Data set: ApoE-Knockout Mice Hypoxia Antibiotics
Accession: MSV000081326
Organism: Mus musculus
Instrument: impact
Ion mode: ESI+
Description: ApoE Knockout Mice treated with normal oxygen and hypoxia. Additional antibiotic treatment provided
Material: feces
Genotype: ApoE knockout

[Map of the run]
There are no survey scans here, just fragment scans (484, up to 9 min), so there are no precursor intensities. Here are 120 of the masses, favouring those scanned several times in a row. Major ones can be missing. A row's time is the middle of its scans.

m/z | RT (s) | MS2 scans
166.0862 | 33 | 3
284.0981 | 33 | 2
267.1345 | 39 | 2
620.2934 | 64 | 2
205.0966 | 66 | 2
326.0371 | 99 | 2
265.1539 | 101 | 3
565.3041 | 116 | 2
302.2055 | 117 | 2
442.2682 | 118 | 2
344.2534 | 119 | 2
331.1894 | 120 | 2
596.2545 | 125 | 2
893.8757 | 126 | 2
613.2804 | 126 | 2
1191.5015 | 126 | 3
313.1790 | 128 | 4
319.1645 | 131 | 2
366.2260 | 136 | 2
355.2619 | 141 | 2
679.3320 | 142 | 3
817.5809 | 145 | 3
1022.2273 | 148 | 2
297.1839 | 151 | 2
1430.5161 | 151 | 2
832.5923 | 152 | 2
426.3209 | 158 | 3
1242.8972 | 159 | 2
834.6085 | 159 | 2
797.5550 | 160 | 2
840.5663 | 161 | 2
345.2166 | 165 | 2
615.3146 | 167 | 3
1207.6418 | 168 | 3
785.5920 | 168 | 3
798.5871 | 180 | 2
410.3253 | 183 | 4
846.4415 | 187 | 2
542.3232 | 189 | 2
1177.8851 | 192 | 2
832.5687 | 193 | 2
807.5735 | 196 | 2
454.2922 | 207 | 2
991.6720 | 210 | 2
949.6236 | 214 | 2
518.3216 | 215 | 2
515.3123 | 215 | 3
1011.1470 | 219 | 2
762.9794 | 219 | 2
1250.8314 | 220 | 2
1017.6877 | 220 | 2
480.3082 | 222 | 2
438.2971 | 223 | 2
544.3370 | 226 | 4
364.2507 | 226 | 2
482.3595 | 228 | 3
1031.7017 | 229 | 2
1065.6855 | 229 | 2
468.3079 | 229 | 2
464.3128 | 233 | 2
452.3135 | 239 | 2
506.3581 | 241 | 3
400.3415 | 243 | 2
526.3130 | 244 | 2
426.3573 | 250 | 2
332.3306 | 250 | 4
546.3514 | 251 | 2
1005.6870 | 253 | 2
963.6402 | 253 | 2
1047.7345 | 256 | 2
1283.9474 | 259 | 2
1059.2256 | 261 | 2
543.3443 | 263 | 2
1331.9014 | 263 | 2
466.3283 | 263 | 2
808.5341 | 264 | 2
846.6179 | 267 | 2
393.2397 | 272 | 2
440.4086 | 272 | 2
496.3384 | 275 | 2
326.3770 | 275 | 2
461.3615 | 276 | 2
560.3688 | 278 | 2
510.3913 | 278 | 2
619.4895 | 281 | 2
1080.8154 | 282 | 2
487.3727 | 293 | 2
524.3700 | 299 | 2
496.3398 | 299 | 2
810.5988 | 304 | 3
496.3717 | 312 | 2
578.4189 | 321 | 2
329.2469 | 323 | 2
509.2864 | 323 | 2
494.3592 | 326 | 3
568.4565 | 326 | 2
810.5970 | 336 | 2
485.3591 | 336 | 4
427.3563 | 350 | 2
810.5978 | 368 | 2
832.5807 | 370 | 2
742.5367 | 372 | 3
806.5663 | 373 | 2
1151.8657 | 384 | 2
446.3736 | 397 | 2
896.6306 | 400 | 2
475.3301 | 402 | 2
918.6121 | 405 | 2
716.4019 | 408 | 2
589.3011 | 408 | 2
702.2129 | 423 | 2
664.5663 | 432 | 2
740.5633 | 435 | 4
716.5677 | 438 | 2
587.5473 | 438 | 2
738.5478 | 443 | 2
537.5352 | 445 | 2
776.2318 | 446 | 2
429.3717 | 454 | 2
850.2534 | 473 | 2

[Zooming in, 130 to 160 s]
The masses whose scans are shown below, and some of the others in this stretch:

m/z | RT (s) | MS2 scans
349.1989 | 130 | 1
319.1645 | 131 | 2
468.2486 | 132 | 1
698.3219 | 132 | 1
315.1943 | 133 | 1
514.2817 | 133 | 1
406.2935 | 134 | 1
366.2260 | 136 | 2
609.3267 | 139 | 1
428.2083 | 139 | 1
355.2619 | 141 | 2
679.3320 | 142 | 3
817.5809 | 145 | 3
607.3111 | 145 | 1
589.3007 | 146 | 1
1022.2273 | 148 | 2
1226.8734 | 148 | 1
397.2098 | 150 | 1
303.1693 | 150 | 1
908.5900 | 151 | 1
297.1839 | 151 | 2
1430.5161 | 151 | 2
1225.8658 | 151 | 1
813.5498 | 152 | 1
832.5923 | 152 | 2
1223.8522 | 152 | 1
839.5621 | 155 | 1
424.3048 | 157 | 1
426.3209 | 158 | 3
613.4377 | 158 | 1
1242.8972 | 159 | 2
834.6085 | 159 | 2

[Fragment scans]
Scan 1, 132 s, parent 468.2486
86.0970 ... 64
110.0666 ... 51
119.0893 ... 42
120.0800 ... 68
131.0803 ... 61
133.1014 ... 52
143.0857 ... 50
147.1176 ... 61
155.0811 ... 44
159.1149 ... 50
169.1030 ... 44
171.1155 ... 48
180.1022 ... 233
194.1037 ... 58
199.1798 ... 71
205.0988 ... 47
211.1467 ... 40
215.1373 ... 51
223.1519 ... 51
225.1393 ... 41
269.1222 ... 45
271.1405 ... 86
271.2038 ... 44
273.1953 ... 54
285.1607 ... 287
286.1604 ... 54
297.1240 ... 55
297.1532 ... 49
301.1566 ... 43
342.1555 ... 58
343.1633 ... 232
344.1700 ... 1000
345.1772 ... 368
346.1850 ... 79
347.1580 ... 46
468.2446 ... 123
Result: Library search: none. No formula scored well. Fragments with one fitting formula: 143.0857 C11H11+, 133.1014 C10H13+, 131.0803 C5H11N2O2+, 120.0800 C8H10N+, 86.0970 C5H12N+.

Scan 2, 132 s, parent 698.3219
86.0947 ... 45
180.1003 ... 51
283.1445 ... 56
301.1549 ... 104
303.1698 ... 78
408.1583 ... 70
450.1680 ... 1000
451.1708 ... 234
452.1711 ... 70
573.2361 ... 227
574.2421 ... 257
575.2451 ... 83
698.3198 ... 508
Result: Likely formula C35H47N5O8S ([M+H]+, ion C35H48N5O8S+). Estimated probability 0.72.
Ranked candidates for C35H47N5O8S [M+H]+:
- C=CC1=C(C)C(Cc2[nH]c(Cc3[nH]c(CC4NC(=O)C(CC)=C4C)c(C)c3CCC(=O)O)c(CCC(=O)NCCS(=O)(=O)O)c2C)NC1=O (in silico) (0.15)
- none of these (0.85)

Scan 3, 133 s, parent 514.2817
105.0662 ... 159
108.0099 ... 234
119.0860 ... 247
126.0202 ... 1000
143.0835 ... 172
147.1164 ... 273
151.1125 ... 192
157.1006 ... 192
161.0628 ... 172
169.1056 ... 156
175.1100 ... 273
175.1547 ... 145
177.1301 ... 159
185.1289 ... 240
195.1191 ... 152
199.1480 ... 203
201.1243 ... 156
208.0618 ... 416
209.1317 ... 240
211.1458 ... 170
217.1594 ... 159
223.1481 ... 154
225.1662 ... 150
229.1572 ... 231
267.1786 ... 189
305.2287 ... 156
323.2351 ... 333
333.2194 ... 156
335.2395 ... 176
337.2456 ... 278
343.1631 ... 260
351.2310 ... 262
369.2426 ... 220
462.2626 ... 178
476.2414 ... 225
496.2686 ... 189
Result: Composition C26H44NO7S+; not identified further. Estimated probability 0.98. Likely class: Steroids and steroid derivatives.

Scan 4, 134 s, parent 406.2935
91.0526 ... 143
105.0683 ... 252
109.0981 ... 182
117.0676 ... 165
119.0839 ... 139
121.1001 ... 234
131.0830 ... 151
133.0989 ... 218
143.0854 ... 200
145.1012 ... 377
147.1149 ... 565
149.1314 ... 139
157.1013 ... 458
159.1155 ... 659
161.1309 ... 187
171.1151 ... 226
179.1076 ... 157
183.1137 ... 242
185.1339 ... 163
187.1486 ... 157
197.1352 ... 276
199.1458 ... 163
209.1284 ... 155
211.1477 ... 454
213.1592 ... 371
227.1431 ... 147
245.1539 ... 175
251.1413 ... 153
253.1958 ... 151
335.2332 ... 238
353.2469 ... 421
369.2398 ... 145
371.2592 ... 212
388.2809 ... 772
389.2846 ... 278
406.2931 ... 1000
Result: Likely formula C24H39NO4 ([M+H]+, ion C24H40NO4+).

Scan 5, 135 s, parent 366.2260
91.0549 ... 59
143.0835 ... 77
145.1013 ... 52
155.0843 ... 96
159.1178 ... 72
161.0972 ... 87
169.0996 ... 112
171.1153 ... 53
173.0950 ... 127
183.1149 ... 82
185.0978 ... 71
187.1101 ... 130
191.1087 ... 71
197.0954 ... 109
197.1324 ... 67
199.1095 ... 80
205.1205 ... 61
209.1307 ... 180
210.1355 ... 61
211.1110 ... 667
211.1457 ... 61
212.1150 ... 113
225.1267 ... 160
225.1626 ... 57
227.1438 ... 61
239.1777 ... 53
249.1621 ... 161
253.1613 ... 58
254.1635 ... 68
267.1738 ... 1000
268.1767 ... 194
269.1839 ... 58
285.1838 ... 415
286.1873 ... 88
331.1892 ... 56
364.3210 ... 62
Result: Likely formula C20H28O5 ([M+NH4]+, ion C20H32NO5+). Estimated probability 0.83.
Ranked candidates for C20H28O5 [M+NH4]+:
- CC(CO)c1cc2c(cc1O)C1(C)C(O)CCC(C)(C(=O)O)C1CC2 (0.08)
- CC(O)(CO)c1ccc2c(c1)C(O)CC1C(C)(C(=O)O)CCCC21C (in silico) (0.04)
- none of these (0.88)

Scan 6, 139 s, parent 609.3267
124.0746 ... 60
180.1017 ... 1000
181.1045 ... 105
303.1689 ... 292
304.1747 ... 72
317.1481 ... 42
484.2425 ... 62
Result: Likely formula C33H44N4O7 ([M+H]+, ion C33H45N4O7+). Estimated probability 0.86. Likely class: Tetrapyrroles and derivatives.

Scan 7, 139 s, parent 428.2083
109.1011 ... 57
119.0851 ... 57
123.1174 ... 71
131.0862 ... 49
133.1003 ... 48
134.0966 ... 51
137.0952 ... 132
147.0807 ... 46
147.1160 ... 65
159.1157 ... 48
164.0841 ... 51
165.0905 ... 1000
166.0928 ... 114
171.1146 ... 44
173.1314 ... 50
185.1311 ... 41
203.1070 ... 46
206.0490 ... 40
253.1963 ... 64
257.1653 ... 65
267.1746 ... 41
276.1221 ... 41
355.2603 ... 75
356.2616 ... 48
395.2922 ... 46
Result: Ion formula probably C21H34NO6S+. Estimated probability 0.87.

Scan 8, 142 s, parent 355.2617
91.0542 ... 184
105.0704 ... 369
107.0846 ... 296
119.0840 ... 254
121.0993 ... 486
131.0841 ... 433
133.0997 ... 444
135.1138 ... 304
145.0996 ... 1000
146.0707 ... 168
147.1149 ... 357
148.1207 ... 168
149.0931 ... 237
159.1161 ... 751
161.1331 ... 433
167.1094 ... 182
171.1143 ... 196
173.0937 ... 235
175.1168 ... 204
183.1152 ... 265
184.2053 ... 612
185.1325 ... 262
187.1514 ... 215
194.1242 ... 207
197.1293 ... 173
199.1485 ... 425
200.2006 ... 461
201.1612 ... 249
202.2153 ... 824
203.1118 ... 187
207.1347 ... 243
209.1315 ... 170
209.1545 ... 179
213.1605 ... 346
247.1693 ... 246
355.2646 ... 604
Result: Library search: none. No formula scored well. Fragments with one fitting formula: 159.1161 C12H15+, 145.0996 C11H13+, 133.0997 C10H13+, 131.0841 C10H11+, 105.0704 C8H9+.

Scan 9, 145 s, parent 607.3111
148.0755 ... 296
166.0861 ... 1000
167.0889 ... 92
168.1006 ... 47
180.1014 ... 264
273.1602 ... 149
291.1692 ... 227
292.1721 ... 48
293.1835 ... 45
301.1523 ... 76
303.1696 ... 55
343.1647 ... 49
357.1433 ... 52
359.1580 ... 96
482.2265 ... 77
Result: Likely formula C33H42N4O7 ([M+H]+, ion C33H43N4O7+). Estimated probability 0.70.

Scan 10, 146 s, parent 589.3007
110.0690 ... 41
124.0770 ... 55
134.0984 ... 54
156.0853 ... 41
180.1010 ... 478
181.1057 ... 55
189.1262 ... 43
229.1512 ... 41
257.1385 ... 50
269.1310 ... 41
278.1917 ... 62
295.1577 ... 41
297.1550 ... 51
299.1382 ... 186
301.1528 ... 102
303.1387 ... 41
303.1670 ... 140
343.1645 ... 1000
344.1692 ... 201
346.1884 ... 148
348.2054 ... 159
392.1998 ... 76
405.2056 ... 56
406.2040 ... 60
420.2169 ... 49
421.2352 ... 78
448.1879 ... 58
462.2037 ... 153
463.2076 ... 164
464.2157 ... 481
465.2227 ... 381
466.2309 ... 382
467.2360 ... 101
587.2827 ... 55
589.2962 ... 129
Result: Tentatively C=CC1=C(C)C(CC2=NC(=Cc3[nH]c(CC4NC(=O)C(C)=C4CC)c(C)c3CCC(=O)O)C(CCC(=O)O)=C2C)NC1=O or a related isomer (C33H40N4O6, [M+H]+). Estimated probability 0.50.
Ranked candidates for C33H40N4O6 [M+H]+:
- C=CC1=C(C)C(CC2=NC(=Cc3[nH]c(CC4NC(=O)C(C)=C4CC)c(C)c3CCC(=O)O)C(CCC(=O)O)=C2C)NC1=O (0.40)
- C=CC1=C(C)C(=O)NC1CC1=NC(=Cc2[nH]c(CC3NC(=O)C(CC)=C3C)c(C)c2CCC(=O)O)C(CCC(=O)O)=C1C (0.07)
- none of these (0.53)

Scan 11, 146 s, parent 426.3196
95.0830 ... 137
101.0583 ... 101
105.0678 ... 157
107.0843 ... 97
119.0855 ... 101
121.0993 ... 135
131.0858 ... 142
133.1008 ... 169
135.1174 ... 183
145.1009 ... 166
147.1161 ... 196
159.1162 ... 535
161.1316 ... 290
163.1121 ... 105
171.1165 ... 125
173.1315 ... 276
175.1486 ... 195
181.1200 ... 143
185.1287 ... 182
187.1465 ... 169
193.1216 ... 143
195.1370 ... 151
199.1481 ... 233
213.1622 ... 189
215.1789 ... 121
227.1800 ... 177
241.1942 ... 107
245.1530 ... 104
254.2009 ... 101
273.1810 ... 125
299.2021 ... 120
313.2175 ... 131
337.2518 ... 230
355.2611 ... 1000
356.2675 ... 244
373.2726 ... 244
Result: Likely Muricholic acid, CC(CCC(=O)O)C1CCC2C3C(O)C(O)C4CC(O)CCC4(C)C3CCC12C (C24H40O5, [M+NH4]+). Estimated probability 0.71.
Ranked candidates for C24H40O5 [M+NH4]+:
- Muricholic acid, CC(CCC(=O)O)C1CCC2C3C(O)C(O)C4CC(O)CCC4(C)C3CCC12C (0.71)
- CC(CCC(=O)O)C1CCC2C3C(O)CC4CC(O)CCC4(C)C3C(O)CC12C (0.05)
- none of these (0.24)

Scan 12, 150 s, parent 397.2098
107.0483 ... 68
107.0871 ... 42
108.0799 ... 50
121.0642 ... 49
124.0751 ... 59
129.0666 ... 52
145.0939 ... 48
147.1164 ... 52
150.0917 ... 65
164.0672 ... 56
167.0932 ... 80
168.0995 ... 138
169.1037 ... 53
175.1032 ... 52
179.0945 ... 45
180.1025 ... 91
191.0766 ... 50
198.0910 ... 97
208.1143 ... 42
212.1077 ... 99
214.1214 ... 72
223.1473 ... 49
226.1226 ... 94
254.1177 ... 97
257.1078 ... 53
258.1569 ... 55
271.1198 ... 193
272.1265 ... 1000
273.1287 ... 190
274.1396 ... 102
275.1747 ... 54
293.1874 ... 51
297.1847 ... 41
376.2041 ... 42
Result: Ion formula probably C23H29N2O4+. This scan alone may not settle the call. Estimated probability 0.77.

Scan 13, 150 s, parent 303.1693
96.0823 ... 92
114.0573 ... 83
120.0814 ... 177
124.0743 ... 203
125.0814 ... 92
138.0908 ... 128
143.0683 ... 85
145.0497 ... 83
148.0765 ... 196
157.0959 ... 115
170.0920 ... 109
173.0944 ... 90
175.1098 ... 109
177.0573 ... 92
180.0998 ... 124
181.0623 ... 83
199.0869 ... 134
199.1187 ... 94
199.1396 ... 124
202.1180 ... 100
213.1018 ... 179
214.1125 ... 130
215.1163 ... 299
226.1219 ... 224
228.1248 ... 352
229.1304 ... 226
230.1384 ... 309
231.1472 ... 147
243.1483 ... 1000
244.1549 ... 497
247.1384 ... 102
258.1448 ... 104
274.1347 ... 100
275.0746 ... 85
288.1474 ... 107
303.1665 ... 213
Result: Tentatively CCC1=C(C)C(=O)NC1=Cc1[nH]c(C)c(CCC(=O)O)c1C or a related isomer (C17H22N2O3, [M+H]+). Estimated probability 0.51. Likely class: Tetrapyrroles and derivatives.
Ranked candidates for C17H22N2O3 [M+H]+:
- CCC1=C(C)C(=O)NC1=Cc1[nH]c(C)c(CCC(=O)O)c1C (0.19)
- CCC1=C(CC)C(=Cc2[nH]cc(CCC(=O)O)c2C)NC1=O (0.04)
- CCC1=C(C)C(=O)NC1=Cc1cc(C)c(CCCC(=O)O)[nH]1 (0.03)
- none of these (0.74)

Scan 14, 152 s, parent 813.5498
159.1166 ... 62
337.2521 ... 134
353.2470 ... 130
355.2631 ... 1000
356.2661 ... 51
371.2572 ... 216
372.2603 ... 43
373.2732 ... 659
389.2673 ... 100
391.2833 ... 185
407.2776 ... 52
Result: Ion formula probably C48H77O10+. This scan alone may not settle the call. Estimated probability 0.85.
Ranked candidates for C24H38O5 [2M+H]+:
- CC(CCC(=O)O)C1CCC2C3C(O)C(=O)C4CC(O)CCC4(C)C3CCC12C (0.11)
- none of these (0.89)

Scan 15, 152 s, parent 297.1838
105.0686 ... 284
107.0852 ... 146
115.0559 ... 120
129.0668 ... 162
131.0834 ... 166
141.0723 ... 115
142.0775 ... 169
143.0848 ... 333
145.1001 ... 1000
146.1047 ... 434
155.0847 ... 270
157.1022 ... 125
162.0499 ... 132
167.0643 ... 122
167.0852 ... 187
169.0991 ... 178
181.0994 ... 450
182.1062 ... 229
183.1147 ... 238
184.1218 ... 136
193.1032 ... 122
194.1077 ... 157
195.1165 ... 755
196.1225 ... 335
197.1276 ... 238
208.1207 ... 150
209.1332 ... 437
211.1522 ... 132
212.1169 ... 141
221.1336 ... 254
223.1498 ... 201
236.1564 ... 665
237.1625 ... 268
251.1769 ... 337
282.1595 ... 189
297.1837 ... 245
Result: Composition C20H25O2+; not identified further.

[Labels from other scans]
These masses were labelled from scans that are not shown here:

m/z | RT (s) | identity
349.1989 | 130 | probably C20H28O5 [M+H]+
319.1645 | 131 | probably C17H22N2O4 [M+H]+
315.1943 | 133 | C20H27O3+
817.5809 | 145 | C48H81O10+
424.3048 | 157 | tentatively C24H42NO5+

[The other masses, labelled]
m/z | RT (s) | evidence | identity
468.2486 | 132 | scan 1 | unknown
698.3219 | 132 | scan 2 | probably C35H47N5O8S [M+H]+
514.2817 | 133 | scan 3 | C26H44NO7S+
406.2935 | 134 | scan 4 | probably C24H39NO4 [M+H]+
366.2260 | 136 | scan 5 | probably C20H28O5 [M+NH4]+
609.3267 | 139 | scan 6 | probably C33H44N4O7 [M+H]+
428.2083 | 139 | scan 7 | tentatively C21H34NO6S+
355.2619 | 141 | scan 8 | unknown
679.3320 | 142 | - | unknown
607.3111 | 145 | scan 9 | probably C33H42N4O7 [M+H]+
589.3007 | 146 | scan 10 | tentatively C=CC1=C(C)C(CC2=NC(=Cc3[nH]c(CC4NC(=O)C(C)=C4CC)c(C)c3CCC(=O)O)C(CCC(=O)O)=C2C)NC1=O or an isomer, C33H40N4O6 [M+H]+
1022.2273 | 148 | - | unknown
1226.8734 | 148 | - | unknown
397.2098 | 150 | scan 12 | tentatively C23H29N2O4+
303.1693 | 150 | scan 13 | tentatively CCC1=C(C)C(=O)NC1=Cc1[nH]c(C)c(CCC(=O)O)c1C or an isomer, C17H22N2O3 [M+H]+
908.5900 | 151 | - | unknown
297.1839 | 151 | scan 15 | probably C20H25O2+
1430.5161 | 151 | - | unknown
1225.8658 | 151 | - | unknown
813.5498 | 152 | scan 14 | tentatively C48H77O10+
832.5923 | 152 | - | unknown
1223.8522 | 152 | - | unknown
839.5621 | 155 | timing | probably [2M+Na]+ of the molecule that gives 426.3209 (likely Muricholic acid)
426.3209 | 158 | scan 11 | likely Muricholic acid, C24H40O5 [M+NH4]+
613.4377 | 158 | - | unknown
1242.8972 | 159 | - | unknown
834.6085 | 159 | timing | probably [2M+NH4]+ of the molecule that gives 426.3209 (likely Muricholic acid)

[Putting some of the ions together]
- At 158 s, 3 masses probably come from one molecule, likely Muricholic acid (C24H40O5): 426.3209 [M+NH4]+, 839.5621 [2M+Na]+ and 834.6085 [2M+NH4]+.